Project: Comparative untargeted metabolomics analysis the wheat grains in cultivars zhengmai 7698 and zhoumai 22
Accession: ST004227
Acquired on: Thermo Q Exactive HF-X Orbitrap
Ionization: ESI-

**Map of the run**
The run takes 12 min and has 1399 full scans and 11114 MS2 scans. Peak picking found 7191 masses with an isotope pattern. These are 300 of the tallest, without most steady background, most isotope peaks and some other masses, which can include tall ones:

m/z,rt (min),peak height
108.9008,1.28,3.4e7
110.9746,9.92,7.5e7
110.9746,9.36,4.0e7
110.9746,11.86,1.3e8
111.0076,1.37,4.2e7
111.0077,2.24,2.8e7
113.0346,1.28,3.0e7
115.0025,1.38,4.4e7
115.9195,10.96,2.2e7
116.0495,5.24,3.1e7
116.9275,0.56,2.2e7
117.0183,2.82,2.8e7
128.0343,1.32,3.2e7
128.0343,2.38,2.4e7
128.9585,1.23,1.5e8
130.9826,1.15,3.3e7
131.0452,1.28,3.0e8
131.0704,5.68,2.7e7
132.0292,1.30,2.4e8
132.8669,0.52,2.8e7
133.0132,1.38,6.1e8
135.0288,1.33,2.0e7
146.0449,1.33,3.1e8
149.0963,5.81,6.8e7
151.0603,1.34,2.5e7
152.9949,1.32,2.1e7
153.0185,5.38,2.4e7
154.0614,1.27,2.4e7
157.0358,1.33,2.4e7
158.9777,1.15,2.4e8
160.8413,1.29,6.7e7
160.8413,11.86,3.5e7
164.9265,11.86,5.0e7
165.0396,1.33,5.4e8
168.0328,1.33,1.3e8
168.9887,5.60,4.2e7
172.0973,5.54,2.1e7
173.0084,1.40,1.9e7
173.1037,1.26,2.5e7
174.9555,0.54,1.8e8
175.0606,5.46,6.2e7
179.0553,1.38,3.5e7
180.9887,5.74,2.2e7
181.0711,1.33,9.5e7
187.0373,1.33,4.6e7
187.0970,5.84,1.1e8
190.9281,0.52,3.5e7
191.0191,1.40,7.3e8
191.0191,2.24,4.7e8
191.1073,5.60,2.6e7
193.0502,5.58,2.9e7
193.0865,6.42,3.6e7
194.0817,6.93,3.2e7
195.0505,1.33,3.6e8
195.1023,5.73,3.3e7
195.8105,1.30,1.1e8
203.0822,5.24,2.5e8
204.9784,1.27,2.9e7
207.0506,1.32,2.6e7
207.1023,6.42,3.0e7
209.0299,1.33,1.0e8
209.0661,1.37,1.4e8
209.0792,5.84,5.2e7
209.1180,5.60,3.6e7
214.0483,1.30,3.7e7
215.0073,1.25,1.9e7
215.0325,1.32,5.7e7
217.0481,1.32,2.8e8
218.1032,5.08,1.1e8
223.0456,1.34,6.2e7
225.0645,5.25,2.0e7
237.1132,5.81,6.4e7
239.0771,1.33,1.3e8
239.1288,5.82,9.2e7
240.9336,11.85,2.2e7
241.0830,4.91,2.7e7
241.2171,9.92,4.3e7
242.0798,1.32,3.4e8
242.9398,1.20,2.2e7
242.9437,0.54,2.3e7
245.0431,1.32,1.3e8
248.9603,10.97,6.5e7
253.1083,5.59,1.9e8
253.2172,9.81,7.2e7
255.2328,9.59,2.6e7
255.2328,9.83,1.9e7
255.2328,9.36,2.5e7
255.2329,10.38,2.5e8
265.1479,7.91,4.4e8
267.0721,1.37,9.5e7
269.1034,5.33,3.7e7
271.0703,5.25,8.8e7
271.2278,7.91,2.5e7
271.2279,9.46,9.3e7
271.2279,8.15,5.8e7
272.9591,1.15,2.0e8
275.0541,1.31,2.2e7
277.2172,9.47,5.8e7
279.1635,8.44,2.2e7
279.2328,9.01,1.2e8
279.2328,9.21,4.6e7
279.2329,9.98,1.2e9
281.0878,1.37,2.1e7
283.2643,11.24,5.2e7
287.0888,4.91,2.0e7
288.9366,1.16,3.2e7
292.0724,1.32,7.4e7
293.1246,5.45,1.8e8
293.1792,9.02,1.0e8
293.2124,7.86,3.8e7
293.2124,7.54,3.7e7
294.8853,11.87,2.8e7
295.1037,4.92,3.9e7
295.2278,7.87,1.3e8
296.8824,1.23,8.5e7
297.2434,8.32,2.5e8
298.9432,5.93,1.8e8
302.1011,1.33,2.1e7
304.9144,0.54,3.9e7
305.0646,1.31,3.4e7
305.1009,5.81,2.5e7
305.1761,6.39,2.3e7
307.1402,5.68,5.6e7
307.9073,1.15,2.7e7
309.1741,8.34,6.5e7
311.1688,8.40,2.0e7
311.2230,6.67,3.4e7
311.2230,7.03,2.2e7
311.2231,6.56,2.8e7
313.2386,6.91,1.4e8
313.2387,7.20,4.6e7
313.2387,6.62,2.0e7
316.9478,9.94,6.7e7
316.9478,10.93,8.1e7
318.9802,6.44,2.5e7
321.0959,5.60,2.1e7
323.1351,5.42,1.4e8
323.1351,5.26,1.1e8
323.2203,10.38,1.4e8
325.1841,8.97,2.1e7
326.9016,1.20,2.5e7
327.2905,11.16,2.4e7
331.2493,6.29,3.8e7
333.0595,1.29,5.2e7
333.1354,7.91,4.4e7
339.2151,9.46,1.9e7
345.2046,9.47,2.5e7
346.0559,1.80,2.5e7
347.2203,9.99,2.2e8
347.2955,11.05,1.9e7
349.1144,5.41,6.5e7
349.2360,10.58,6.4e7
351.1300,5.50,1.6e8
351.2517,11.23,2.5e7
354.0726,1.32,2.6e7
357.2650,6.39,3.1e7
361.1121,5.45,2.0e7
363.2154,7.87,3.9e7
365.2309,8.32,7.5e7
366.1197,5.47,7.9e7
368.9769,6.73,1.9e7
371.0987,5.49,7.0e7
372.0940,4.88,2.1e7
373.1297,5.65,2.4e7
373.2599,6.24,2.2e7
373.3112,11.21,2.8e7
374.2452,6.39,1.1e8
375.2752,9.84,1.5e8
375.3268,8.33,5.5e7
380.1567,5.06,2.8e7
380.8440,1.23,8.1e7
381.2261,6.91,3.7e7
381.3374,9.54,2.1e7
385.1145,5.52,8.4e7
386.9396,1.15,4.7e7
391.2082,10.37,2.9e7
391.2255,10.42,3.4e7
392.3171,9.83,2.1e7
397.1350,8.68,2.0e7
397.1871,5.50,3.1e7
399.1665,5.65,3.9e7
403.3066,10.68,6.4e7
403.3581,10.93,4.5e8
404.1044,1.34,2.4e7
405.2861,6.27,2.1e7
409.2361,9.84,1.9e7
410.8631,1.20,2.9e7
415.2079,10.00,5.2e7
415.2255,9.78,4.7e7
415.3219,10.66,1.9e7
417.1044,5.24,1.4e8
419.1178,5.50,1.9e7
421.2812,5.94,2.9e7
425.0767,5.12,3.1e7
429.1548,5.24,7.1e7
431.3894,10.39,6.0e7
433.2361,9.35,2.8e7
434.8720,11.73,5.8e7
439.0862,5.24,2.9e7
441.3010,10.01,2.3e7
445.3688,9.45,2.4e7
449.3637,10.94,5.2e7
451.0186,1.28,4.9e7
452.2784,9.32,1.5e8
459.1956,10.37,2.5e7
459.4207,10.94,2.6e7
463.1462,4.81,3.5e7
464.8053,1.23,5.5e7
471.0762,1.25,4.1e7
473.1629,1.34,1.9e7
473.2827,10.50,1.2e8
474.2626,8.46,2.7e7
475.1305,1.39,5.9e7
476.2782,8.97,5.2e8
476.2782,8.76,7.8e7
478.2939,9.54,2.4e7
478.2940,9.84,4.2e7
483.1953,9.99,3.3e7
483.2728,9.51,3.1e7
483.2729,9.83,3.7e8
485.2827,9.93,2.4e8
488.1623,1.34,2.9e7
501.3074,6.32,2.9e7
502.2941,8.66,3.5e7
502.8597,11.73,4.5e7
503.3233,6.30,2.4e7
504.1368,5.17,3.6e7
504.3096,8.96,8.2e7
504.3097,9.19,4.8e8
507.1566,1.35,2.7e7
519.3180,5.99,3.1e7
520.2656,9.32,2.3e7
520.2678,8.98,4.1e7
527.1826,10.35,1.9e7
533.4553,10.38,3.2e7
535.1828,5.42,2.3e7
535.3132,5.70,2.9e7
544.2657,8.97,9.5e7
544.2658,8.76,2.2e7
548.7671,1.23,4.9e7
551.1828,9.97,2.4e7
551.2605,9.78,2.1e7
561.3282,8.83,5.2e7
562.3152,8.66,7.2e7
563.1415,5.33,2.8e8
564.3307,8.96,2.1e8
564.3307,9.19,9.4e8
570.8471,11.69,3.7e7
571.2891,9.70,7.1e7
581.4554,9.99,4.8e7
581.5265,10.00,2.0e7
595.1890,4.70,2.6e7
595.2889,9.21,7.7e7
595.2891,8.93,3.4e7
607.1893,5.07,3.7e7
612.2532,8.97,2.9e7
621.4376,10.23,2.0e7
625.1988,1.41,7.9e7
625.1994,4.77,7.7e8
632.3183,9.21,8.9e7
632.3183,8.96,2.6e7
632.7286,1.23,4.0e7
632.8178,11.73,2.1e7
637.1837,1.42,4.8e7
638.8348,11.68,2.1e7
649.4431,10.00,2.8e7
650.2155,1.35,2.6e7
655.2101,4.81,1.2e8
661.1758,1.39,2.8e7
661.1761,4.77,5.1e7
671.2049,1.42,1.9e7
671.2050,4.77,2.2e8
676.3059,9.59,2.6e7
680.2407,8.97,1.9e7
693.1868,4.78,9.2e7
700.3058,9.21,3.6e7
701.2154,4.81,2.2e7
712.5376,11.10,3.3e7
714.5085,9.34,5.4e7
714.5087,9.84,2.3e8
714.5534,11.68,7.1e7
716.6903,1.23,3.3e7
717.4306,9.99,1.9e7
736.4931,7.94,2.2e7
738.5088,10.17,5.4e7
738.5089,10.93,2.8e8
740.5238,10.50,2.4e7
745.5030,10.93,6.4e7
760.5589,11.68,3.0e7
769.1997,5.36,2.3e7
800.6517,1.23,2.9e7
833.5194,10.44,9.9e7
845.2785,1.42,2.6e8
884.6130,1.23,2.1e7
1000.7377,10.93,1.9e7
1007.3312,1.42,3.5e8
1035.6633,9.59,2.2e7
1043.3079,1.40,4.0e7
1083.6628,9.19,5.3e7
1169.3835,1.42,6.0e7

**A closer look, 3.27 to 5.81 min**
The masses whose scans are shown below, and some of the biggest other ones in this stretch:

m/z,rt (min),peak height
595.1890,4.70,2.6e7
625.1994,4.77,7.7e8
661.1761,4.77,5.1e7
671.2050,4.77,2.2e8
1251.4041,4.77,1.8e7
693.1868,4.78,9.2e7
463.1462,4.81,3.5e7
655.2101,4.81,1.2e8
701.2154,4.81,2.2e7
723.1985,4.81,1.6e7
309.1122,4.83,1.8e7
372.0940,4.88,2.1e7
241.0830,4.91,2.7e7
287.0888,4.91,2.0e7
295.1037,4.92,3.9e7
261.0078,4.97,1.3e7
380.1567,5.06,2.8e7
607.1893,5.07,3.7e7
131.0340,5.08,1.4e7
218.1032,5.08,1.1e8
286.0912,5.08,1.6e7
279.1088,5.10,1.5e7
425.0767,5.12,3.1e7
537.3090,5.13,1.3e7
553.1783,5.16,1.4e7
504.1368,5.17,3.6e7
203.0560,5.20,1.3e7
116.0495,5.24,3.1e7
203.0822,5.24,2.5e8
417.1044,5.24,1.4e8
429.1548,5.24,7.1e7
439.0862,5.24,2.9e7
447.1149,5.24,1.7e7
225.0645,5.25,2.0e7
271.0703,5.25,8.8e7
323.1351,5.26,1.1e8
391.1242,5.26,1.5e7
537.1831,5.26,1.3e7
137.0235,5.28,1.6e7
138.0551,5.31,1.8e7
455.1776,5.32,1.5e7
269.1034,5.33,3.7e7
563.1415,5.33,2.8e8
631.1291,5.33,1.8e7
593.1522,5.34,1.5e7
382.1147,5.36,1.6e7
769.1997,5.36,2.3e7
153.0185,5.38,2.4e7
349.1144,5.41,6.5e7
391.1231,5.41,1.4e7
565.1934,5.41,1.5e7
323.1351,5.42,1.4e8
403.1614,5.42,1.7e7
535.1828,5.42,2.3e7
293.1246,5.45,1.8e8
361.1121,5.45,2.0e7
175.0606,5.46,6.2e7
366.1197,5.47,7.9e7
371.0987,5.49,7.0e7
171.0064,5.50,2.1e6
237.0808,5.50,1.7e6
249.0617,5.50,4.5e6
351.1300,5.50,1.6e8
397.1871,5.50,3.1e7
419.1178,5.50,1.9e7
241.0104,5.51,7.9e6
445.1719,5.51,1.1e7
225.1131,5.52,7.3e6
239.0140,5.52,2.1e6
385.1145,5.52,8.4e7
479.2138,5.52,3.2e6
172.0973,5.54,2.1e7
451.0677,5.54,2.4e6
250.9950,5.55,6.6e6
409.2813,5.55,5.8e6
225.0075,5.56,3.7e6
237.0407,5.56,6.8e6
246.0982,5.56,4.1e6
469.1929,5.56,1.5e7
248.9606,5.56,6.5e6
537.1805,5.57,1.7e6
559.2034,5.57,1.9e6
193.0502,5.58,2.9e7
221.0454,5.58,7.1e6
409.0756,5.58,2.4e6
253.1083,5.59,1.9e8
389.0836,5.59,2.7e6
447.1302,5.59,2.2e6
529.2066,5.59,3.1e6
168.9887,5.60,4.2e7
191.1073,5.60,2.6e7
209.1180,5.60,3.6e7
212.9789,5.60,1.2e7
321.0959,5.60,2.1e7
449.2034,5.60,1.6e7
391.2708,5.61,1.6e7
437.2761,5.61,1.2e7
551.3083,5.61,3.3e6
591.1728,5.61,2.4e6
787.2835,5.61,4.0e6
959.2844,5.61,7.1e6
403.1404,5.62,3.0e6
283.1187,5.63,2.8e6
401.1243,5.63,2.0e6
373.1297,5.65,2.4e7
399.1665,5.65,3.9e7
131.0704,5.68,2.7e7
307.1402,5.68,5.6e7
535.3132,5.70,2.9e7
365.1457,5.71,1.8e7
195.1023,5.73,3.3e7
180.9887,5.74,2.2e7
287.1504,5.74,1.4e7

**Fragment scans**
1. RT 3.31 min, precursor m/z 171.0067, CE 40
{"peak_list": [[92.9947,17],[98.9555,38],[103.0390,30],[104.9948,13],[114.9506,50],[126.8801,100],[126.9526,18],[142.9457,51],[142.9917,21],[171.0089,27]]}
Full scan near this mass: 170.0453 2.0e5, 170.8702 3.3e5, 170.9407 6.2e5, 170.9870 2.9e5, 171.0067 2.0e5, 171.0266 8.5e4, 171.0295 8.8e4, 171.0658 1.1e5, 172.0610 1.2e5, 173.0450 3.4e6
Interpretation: Formula: undetermined. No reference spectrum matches. The spectrum may be mixed.

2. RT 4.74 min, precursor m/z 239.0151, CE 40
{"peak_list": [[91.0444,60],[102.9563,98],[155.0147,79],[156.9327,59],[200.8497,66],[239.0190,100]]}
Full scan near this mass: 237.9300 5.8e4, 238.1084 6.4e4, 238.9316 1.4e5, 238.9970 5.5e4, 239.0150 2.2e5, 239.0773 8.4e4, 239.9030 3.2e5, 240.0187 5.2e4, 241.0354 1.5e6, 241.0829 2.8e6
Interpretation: Reads as inorganic or metal-containing ion. The spectrum may be mixed.

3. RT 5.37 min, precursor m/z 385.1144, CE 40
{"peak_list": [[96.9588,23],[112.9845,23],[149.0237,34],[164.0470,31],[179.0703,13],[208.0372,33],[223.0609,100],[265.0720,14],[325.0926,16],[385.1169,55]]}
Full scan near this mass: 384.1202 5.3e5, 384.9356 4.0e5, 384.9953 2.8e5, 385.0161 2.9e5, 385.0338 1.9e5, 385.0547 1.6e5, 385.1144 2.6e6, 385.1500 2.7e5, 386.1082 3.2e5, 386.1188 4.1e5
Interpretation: Mass differences fit C6H10O5 to 223.0609. Formula: undetermined. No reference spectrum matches.

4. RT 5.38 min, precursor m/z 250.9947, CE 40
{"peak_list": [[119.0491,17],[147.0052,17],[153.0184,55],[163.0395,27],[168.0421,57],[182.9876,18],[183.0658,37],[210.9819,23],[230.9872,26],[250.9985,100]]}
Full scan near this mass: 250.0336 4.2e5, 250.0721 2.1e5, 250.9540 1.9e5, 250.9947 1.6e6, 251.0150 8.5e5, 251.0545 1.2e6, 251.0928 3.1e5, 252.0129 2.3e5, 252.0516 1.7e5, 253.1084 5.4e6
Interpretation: Mass differences fit HF to 230.9872. Formula: undetermined. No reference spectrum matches. The spectrum may be mixed.

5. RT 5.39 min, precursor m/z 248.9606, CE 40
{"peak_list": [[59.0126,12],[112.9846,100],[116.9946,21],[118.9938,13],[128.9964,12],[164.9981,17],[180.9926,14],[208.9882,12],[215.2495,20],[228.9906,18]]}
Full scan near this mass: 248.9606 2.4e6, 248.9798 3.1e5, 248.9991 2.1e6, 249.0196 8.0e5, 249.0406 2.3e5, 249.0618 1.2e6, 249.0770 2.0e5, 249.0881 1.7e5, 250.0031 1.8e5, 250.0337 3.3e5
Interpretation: Formula: undetermined. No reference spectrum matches. The spectrum may be mixed.

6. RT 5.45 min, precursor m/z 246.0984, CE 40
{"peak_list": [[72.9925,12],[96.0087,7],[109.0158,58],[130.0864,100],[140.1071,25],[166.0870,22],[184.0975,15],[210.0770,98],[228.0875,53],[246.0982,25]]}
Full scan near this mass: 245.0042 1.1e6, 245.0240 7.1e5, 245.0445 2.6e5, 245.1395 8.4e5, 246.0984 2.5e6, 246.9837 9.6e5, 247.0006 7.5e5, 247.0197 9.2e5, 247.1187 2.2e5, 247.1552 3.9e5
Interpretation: Tentative composition C10H16NO6-. This ion alone may not settle the call.
Fragment ions: 72.9925 = C2HO3- loss of C8H15NO3; 96.0087 = C4H2NO2- loss of C6H14O4; 109.0158 = C5H3NO2-•; 130.0864 = C6H12NO2- loss of C4H4O4; 140.1071 = C8H14NO- loss of C2H2O5; 166.0870 = C9H12NO2- loss of CH4O4; 246.0982 = precursor

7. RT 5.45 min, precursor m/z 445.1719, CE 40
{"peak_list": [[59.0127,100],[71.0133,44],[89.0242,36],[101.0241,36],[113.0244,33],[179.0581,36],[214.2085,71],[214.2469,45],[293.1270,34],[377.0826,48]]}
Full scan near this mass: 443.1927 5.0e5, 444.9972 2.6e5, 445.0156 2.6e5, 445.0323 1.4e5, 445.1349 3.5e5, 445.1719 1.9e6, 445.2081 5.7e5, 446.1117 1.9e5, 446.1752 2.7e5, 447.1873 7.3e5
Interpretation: The ion is C20H29O11-.

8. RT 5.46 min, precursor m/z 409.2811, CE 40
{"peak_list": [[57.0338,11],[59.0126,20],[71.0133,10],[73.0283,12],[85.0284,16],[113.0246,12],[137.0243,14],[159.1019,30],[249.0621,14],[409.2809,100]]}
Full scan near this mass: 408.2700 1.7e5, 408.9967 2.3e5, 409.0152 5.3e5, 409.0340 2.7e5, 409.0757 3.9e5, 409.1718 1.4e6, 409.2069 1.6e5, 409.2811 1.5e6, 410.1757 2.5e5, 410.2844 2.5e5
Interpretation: Formula candidates: C20H41O8- 0.85; C21H37N4O4- 0.13. If right, neutral C20H42O8, [M-H]-. Under C20H41O8-: assigned product ions: 159.1019 C8H15O3-, 137.0243 C7H5O3-, 85.0284 C4H5O2-, 73.0283 C3H5O2-, 71.0133 C3H3O2-, 59.0126 C2H3O2-, 57.0338 C3H5O-. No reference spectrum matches. The spectrum may be mixed.

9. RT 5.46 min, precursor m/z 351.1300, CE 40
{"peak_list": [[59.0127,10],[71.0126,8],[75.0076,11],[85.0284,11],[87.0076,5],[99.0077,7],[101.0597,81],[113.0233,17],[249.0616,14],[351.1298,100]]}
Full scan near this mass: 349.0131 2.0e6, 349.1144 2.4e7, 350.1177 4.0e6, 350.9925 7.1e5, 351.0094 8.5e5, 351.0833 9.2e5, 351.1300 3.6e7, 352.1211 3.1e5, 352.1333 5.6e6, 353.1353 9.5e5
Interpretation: Formula candidates: C15H19N4O6- 0.17. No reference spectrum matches.

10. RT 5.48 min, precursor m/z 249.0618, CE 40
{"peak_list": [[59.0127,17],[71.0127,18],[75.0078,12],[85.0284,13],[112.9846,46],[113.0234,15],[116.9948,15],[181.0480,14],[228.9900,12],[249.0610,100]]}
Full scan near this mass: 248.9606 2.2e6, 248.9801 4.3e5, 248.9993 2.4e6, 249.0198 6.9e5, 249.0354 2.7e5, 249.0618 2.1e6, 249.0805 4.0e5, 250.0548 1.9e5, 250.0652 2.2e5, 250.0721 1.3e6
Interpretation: C9H13O8-; most likely C9H14O8 as [M-H]-. No structure assigned. The spectrum may be mixed.

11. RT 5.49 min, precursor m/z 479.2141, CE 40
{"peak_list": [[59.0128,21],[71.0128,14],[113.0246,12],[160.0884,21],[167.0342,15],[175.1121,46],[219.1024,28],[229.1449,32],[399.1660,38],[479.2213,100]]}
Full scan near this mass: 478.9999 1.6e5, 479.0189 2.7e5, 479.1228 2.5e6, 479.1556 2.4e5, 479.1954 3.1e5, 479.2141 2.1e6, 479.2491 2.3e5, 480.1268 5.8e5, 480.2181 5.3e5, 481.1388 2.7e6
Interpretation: Formula: undetermined. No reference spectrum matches. The spectrum may be mixed.

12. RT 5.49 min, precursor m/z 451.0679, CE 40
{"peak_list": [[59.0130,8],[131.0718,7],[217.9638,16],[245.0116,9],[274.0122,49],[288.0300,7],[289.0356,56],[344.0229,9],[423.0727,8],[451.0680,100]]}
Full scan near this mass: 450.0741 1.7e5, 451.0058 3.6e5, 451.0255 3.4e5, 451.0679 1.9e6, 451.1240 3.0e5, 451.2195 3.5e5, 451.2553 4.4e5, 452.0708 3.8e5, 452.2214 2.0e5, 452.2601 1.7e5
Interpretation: Formula: undetermined. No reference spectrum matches.

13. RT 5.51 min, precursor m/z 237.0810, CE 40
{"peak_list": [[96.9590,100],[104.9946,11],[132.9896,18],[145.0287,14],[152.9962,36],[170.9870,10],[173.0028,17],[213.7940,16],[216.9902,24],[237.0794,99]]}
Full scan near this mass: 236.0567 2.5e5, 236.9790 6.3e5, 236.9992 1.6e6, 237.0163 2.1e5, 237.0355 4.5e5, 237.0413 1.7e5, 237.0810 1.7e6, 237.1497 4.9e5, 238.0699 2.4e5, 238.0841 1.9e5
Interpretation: Tentative composition C9H17O5S-. This ion alone may not settle the call. The spectrum may be mixed.

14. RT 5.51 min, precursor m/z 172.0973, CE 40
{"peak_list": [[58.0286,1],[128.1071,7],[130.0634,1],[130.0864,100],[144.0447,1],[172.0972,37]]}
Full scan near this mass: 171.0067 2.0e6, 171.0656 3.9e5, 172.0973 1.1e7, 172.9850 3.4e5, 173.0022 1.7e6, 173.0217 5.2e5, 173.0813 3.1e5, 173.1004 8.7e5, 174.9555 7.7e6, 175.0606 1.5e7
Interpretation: C8H14NO3-; most likely C8H15NO3 as [M-H]-. No structure assigned. Class: Carboxylic acids and derivatives.
Fragment ions: 128.1071 = C7H14NO- loss of CO2; 130.0864 = C6H12NO2- loss of C2H2O; 172.0972 = precursor
Chance of each structure for C8H15NO3 [M-H]-: N-acetyl-l-leucine, CC(=O)NC(CC(C)C)C(=O)O, p=31%; N-Acetyl-allo-isoleucine, CCC(C)C(NC(C)=O)C(=O)O, p=7%; N-acetyl-d-norleucine, CCCCC(NC(C)=O)C(=O)O, p=4%; something else, p=58%

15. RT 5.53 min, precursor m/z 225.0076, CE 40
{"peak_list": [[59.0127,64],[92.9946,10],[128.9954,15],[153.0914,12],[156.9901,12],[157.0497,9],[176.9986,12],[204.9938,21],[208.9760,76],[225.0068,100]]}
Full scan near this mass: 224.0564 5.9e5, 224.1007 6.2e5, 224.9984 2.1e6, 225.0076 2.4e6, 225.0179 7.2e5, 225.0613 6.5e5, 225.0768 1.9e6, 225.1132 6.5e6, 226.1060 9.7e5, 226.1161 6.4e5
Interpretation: Formula: undetermined. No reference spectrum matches. The spectrum may be mixed.

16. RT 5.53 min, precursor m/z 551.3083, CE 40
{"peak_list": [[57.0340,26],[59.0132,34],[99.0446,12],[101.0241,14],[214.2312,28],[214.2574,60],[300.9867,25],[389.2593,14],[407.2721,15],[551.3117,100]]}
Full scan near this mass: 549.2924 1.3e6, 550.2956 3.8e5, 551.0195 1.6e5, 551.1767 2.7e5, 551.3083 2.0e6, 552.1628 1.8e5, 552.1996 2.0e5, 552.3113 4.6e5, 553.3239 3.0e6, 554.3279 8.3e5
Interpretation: Formula: undetermined. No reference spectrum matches.

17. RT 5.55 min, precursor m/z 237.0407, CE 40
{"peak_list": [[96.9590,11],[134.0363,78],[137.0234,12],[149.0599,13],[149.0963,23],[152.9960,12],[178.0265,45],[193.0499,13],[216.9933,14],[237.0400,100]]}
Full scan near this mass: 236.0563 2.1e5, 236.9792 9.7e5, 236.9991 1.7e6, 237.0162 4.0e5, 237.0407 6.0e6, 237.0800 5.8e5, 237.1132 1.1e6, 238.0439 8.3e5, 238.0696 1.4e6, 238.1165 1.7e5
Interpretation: C11H9O6-; most likely C11H10O6 as [M-H]-. No structure assigned.
Fragment ions: 134.0363 = C8H6O2-•; 137.0234 = C7H5O3- loss of C4H4O3; 149.0599 = C9H9O2- loss of C2O4; 178.0265 = C9H6O4-•; 193.0499 = C10H9O4- loss of CO2; 237.0400 = precursor

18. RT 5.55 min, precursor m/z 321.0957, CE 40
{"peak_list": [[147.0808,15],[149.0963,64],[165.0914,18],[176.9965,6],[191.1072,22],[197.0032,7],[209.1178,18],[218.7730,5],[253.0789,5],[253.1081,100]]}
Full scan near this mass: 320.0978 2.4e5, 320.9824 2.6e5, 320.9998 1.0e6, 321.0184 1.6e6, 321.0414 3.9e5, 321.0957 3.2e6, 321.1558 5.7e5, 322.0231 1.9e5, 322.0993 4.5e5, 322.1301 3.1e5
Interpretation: C14H18NaO7-; most likely C13H18O5 as [M-H+HCOONa]-. No structure assigned. This ion alone may not settle the call. The spectrum may be mixed.
Fragment ions: 147.0808 = C10H11O- loss of C4H7NaO6; 149.0963 = C10H13O- loss of C4H5NaO6; 165.0914 = C10H13O2- loss of C4H5NaO5; 191.1072 = C12H15O2- loss of C2H3NaO5; 209.1178 = C12H17O3- loss of C2HNaO4

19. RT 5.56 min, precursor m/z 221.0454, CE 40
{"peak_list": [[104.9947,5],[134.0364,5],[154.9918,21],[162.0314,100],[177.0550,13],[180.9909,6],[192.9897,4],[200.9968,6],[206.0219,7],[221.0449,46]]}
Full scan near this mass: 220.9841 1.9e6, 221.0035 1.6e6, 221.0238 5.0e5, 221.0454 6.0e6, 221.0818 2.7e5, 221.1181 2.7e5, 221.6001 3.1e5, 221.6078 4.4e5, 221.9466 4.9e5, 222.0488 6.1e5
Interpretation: C11H9O5-; most likely C11H10O5 as [M-H]-. No structure assigned.
Fragment ions: 162.0314 = C9H6O3-•; 177.0550 = C10H9O3- loss of CO2; 221.0449 = precursor

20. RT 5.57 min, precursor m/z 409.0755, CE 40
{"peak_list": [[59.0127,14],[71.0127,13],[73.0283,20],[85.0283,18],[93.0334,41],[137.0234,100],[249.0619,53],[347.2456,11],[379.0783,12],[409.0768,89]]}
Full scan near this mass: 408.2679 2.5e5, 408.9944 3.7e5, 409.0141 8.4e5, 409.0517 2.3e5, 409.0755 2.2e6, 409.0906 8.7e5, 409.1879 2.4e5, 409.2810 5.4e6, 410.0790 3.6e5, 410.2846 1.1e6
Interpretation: The ion is C16H18NaO11-. This ion alone may not settle the call.
Fragment ions: 59.0127 = C2H3O2-; 71.0127 = C3H3O2-; 73.0283 = C3H5O2-; 85.0283 = C4H5O2-; 93.0334 = C6H5O-; 137.0234 = C7H5O3-; 409.0768 = precursor

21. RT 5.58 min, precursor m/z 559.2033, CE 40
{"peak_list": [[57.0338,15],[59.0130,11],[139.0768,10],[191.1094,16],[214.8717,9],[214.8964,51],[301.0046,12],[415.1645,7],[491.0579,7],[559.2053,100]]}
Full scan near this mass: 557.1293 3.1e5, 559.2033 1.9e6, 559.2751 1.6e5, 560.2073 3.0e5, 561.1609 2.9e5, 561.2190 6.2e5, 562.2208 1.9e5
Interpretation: Formula: undetermined. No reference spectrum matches.

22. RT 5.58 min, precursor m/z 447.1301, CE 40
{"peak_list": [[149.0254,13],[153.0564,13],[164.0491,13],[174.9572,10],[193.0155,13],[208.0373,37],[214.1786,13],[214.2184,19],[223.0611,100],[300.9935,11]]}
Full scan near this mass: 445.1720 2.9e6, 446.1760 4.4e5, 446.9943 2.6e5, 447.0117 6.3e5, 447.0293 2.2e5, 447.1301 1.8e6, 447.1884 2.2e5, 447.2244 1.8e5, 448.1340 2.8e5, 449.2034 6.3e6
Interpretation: The ion is C22H23O10-. This ion alone may not settle the call.

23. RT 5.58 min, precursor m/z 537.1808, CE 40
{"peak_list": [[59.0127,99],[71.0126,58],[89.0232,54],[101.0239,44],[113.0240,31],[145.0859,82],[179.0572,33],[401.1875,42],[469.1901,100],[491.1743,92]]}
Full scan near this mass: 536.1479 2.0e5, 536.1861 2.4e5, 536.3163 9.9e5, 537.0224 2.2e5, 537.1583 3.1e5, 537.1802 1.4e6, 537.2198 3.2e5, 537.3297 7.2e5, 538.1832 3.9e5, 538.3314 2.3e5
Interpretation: Tentative composition C20H34NaO15-. This ion alone may not settle the call. The spectrum may be mixed.
Fragment ions: 59.0127 = C2H3O2-; 71.0126 = C3H3O2-; 89.0232 = C3H5O3-; 101.0239 = C4H5O3-; 113.0240 = C5H5O3-; 145.0859 = C7H13O3-; 469.1901 = C19H33O13- loss of CHNaO2

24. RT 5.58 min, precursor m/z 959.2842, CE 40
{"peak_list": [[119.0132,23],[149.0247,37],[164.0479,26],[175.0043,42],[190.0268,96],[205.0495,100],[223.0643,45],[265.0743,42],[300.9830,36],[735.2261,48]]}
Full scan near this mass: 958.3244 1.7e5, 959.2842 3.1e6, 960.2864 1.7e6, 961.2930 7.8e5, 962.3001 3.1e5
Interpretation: [M-H]- of C45H52O23; a weak lead is COc1cc(C=CC(=O)OCC2OC(OC3(CO)OC(COC(=O)C=Cc4cc(OC)c(O)c(OC)c4)C(O)C3OC(=O)C=Cc3cc(OC)c(O)c(OC)c3)C(O)C(O)C2O)cc(OC)c1O or something close to it.

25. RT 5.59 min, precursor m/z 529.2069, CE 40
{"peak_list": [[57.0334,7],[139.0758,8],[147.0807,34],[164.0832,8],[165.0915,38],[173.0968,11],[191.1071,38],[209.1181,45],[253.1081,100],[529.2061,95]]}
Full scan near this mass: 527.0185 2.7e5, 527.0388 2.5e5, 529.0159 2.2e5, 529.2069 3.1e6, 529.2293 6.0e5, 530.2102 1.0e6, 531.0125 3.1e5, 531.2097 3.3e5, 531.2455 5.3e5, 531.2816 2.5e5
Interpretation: Comes out with scan 18, and together they fit one molecule, C13H18O5, as [M-H+HCOONa]- there and [2M+Na-2H]- here. Without that clue: Formula: undetermined. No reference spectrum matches.

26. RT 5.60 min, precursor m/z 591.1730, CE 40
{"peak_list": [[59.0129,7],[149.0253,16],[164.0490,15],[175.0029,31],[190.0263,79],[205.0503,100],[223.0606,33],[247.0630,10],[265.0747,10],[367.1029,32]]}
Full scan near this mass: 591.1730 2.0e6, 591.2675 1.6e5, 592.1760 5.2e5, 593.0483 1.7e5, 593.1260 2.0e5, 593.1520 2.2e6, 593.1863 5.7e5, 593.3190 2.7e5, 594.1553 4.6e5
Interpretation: The ion is C28H31O14-.

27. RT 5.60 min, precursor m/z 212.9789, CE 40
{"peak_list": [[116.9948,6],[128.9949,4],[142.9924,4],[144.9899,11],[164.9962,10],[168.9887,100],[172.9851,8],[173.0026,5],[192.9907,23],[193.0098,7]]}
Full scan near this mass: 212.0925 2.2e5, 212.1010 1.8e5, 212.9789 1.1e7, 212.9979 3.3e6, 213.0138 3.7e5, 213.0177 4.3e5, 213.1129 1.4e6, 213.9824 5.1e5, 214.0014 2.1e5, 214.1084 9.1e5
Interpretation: [M-H]- of C4HF7O2: PFBA, O=C(O)C(F)(F)C(F)(F)C(F)(F)F.
Fragment ions: 168.9887 = C3F7- loss of CO2
Chance of each structure for C4HF7O2 [M-H]-: PFBA, O=C(O)C(F)(F)C(F)(F)C(F)(F)F, p=91%; something else, p=9%

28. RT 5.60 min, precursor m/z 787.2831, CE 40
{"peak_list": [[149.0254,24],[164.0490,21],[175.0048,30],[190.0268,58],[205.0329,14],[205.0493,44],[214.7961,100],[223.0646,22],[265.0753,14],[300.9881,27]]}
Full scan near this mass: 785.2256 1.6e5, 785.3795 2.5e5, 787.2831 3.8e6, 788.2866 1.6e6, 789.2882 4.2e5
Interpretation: Tentative composition C39H47O17-. This scan alone may not settle the call.

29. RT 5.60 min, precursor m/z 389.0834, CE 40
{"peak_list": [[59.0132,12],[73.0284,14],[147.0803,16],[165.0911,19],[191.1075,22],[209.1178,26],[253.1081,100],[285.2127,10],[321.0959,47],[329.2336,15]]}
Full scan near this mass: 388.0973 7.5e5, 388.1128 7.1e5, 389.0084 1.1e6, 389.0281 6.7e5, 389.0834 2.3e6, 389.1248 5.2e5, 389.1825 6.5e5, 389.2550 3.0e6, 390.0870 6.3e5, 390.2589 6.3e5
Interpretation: Formula: undetermined. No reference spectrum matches. The spectrum may be mixed.

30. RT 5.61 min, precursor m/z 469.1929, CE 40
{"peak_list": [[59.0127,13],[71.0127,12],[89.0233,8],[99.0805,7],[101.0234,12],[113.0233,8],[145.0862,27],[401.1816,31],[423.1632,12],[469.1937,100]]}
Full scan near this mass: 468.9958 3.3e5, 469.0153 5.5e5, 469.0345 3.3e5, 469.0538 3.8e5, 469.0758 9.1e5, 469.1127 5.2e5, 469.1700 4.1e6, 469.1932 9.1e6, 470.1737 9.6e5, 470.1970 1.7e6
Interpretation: Mass differences fit C12H20O10 to 145.0862. Formula: undetermined. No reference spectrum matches.

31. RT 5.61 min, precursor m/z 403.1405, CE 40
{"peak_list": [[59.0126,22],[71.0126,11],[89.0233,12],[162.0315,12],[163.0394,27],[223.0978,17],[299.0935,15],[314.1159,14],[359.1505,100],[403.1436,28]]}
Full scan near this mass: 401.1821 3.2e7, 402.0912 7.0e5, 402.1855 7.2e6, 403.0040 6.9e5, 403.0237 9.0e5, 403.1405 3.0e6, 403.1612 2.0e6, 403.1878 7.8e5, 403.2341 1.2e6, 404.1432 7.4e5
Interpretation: Formula: undetermined. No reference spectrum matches. The spectrum may be mixed.

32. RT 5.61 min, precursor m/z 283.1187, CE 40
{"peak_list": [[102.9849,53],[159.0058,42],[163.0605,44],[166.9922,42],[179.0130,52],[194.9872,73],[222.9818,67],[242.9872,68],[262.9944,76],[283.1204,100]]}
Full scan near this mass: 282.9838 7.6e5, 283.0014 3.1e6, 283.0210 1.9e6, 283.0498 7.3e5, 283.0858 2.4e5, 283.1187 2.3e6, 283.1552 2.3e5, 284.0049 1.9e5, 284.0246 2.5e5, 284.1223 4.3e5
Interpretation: Tentative composition C14H19O6-. Much of the strong signal is not assigned to this ion. The spectrum may be mixed.

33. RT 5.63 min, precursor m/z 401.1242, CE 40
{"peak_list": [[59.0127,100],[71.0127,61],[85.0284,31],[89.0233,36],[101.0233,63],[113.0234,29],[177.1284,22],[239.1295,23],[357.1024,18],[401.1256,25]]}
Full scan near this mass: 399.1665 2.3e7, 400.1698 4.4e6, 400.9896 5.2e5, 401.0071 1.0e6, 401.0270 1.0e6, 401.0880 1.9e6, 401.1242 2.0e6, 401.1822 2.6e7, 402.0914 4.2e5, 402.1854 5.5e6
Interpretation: Tentative composition C21H21O8-. The spectrum may be mixed.
Fragment ions: 59.0127 = C2H3O2-; 71.0127 = C3H3O2-; 85.0284 = C4H5O2-; 89.0233 = C3H5O3-; 101.0233 = C4H5O3-; 113.0234 = C5H5O3-; 401.1256 = precursor

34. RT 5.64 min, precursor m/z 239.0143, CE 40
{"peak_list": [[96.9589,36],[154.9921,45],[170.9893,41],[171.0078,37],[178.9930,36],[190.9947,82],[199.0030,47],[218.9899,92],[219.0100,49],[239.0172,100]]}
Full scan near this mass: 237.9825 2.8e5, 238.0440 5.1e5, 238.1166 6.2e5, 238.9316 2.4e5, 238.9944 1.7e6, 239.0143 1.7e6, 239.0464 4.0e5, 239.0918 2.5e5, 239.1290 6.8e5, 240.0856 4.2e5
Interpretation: Formula: undetermined. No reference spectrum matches. The spectrum may be mixed.

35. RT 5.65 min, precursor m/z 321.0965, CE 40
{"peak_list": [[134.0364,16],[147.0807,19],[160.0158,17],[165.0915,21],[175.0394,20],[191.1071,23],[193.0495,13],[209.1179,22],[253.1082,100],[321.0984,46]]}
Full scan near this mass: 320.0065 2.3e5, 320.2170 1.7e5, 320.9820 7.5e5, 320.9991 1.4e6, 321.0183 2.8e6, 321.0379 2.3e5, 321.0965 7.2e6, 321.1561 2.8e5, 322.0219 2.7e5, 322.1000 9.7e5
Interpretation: C14H18NaO7-; most likely C13H18O5 as [M-H+HCOONa]-. No structure assigned. This ion alone may not settle the call.
Fragment ions: 134.0364 = C8H6O2-•; 147.0807 = C10H11O- loss of C4H7NaO6; 165.0915 = C10H13O2- loss of C4H5NaO5; 175.0394 = C10H7O3-; 191.1071 = C12H15O2- loss of C2H3NaO5; 193.0495 = C10H9O4- loss of C4H9NaO3

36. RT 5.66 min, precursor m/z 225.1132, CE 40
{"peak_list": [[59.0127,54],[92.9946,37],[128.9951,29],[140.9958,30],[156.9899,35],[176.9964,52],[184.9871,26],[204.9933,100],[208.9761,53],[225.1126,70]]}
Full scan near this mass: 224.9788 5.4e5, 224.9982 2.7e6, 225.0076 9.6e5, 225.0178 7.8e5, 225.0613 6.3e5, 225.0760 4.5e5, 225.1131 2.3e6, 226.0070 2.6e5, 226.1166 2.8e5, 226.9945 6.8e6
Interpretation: Tentative composition C12H17O4-. Much of the strong signal is not assigned to this ion. The spectrum may be mixed.

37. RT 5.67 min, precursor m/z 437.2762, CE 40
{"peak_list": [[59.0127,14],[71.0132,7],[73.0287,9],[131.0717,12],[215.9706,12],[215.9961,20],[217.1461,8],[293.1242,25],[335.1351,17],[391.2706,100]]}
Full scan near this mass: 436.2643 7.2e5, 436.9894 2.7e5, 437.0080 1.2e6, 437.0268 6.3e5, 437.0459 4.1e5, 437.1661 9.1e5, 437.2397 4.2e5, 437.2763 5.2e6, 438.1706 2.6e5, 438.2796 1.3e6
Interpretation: Formula: undetermined. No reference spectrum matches.

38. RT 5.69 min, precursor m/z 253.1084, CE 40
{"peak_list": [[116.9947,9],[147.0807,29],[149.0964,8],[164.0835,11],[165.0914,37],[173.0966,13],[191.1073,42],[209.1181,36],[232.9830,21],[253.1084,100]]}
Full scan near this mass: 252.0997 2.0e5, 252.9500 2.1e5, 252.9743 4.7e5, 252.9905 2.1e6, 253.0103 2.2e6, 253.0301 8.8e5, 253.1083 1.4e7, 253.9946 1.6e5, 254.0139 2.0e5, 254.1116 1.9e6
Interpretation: Comes out with scan 18, and the two masses fit one molecule, C13H18O5, as [M-H+HCOONa]- there and [M-H]- here. Going by this scan only: Formula: undetermined. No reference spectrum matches.

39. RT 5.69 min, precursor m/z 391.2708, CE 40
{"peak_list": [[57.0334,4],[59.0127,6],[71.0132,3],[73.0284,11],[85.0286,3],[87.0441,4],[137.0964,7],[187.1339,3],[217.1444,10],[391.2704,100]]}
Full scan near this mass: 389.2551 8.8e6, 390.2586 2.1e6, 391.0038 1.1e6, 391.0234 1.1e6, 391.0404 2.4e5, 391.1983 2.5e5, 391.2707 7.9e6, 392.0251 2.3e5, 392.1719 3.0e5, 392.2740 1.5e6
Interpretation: Formula candidates: C21H35N4O3- 0.08. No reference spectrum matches.

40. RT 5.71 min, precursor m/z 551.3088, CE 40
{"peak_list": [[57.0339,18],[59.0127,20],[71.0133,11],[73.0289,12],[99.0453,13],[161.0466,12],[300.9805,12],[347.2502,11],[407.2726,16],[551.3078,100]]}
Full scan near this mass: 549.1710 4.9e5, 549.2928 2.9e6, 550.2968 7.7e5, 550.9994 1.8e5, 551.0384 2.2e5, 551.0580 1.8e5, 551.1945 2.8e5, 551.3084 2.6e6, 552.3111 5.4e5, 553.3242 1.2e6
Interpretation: Formula: undetermined. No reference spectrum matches.

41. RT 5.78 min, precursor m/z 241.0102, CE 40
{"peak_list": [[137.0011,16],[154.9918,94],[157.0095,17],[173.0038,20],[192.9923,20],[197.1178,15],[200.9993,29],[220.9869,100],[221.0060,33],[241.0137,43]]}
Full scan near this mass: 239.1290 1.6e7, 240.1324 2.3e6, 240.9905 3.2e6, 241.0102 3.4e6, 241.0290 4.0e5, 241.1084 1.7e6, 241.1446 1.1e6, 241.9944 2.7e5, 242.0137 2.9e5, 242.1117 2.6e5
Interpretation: Tentative composition C6H4F7O2-. The call may need more than this one scan. The spectrum may be mixed.

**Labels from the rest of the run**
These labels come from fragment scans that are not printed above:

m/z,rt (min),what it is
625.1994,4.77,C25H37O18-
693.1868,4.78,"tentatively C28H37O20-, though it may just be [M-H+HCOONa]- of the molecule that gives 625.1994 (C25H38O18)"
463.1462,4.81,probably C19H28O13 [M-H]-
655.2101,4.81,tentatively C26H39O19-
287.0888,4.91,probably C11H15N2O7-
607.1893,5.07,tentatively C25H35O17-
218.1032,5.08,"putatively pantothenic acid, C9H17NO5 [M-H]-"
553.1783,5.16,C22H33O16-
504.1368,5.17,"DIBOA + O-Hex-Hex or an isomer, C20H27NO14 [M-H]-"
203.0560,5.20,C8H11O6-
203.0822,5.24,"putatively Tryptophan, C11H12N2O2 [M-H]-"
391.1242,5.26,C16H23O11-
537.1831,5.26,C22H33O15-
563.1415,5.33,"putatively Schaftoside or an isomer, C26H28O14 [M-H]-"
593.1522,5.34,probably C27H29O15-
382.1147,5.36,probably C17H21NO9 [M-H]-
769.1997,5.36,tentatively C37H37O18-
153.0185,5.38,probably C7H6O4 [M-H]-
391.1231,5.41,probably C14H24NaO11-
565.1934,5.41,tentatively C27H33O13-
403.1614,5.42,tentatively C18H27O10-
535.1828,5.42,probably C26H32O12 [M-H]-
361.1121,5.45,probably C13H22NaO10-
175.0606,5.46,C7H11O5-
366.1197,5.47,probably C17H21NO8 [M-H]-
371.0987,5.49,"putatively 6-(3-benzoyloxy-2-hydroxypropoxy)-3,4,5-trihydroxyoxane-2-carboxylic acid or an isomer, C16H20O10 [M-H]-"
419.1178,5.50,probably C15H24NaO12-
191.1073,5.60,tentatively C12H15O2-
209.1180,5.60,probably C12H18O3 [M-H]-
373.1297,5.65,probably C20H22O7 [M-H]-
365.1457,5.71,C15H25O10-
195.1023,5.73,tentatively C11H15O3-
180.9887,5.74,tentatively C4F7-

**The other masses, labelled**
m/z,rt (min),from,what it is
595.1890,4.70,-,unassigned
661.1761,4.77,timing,probably [M+Cl]- of the molecule that gives 625.1994 (C25H38O18)
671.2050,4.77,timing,probably [M+HCOO]- of the molecule that gives 625.1994 (C25H38O18)
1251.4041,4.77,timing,probably [2M-H]- of the molecule that gives 625.1994 (C25H38O18)
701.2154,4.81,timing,probably [M+HCOO]- of the molecule that gives 655.2101 (tentatively C26H40O19)
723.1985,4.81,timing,probably [M-H+HCOONa]- of the molecule that gives 655.2101 (tentatively C26H40O19)
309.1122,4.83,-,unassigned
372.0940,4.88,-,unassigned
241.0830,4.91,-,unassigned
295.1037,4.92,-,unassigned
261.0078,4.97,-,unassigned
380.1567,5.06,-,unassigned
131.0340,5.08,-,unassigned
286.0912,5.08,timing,probably [M-H+HCOONa]- of the molecule that gives 218.1032 (putatively pantothenic acid)
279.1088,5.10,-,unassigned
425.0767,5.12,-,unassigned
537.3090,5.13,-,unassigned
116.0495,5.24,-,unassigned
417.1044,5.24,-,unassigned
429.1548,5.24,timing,probably [2M+Na-2H]- of the molecule that gives 203.0822 (putatively Tryptophan)
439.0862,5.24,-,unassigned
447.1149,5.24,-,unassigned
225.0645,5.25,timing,probably [M+Na-2H]- of the molecule that gives 203.0822 (putatively Tryptophan)
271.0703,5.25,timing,probably [M-H+HCOONa]- of the molecule that gives 203.0822 (putatively Tryptophan)
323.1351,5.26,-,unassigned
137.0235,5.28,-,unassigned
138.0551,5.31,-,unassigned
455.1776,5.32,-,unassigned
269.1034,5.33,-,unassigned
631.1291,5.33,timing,probably [M-H+HCOONa]- of the molecule that gives 563.1415 (putatively Schaftoside or an isomer)
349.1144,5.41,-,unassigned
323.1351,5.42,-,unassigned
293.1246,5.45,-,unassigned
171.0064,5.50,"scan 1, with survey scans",probably an isotope peak of 169.0074
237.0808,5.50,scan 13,tentatively C9H17O5S- (the spectrum may be mixed)
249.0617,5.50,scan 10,probably C9H14O8 [M-H]- (the spectrum may be mixed)
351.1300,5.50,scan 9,unassigned
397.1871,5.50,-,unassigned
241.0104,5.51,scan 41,tentatively C6H4F7O2- (the spectrum may be mixed)
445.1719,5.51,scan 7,probably C20H29O11-
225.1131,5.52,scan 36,tentatively C12H17O4- (the spectrum may be mixed)
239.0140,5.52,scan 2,probably an inorganic or metal-containing ion
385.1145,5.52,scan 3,unassigned
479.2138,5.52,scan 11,unassigned
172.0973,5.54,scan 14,probably C8H15NO3 [M-H]-
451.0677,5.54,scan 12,unassigned
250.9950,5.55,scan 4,unassigned
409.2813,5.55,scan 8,unassigned
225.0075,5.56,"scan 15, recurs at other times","unassigned (perhaps background, or a peak's tail)"
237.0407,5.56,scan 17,probably C11H10O6 [M-H]-
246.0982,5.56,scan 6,tentatively C10H16NO6-
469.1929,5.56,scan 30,unassigned
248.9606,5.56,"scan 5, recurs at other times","unassigned (perhaps background, or a peak's tail)"
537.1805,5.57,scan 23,tentatively C20H34NaO15- (the spectrum may be mixed)
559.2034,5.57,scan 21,unassigned
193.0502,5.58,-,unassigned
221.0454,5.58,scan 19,probably C11H10O5 [M-H]-
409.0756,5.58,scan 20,probably C16H18NaO11-
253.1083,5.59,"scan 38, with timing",probably [M-H]- of the molecule that gives 321.0959 (C13H18O5)
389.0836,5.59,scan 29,unassigned
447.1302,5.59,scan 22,probably C22H23O10-
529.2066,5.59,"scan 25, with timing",probably [2M+Na-2H]- of the molecule that gives 321.0959 (C13H18O5)
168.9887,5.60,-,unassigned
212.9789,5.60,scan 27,"PFBA, C4HF7O2 [M-H]-, usually a lab contaminant"
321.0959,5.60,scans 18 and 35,probably C13H18O5 [M-H+HCOONa]- (the spectrum may be mixed)
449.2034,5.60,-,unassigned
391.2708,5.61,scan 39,unassigned
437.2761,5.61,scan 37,unassigned
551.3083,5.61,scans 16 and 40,unassigned
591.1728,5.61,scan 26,probably C28H31O14-
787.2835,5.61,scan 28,tentatively C39H47O17-
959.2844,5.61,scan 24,"tentatively COc1cc(C=CC(=O)OCC2OC(OC3(CO)OC(COC(=O)C=Cc4cc(OC)c(O)c(OC)c4)C(O)C3OC(=O)C=Cc3cc(OC)c(O)c(OC)c3)C(O)C(O)C2O)cc(OC)c1O or an isomer, C45H52O23 [M-H]-"
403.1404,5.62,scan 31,unassigned
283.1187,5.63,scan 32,tentatively C14H19O6- (the spectrum may be mixed)
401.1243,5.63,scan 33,tentatively C21H21O8- (the spectrum may be mixed)
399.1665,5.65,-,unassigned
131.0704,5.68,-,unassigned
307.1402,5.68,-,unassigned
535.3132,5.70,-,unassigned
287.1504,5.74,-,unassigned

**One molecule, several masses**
- At 4.77 min, 4 masses probably come from one molecule, C25H38O18: 625.1994 [M-H]-, 671.2050 [M+HCOO]-, 661.1761 [M+Cl]- and 1251.4041 [2M-H]-.
- At 4.81 min, 3 masses probably come from one molecule, C26H40O19: 655.2101 [M-H]-, 701.2154 [M+HCOO]- and 723.1985 [M-H+HCOONa]-.
- At 5.08 min, 2 masses probably come from one molecule, putatively pantothenic acid (C9H17NO5): 218.1032 [M-H]- and 286.0912 [M-H+HCOONa]-.
- At 5.24 min, 4 masses probably come from one molecule, putatively Tryptophan (C11H12N2O2): 203.0822 [M-H]-, 225.0645 [M+Na-2H]-, 271.0703 [M-H+HCOONa]- and 429.1548 [2M+Na-2H]-.
- At 5.33 min, 2 masses probably come from one molecule, putatively Schaftoside or an isomer (C26H28O14): 563.1415 [M-H]- and 631.1291 [M-H+HCOONa]-.
- At 5.60 min, 3 masses probably come from one molecule, C13H18O5: 321.0959 [M-H+HCOONa]-, 253.1083 [M-H]- and 529.2066 [2M+Na-2H]-.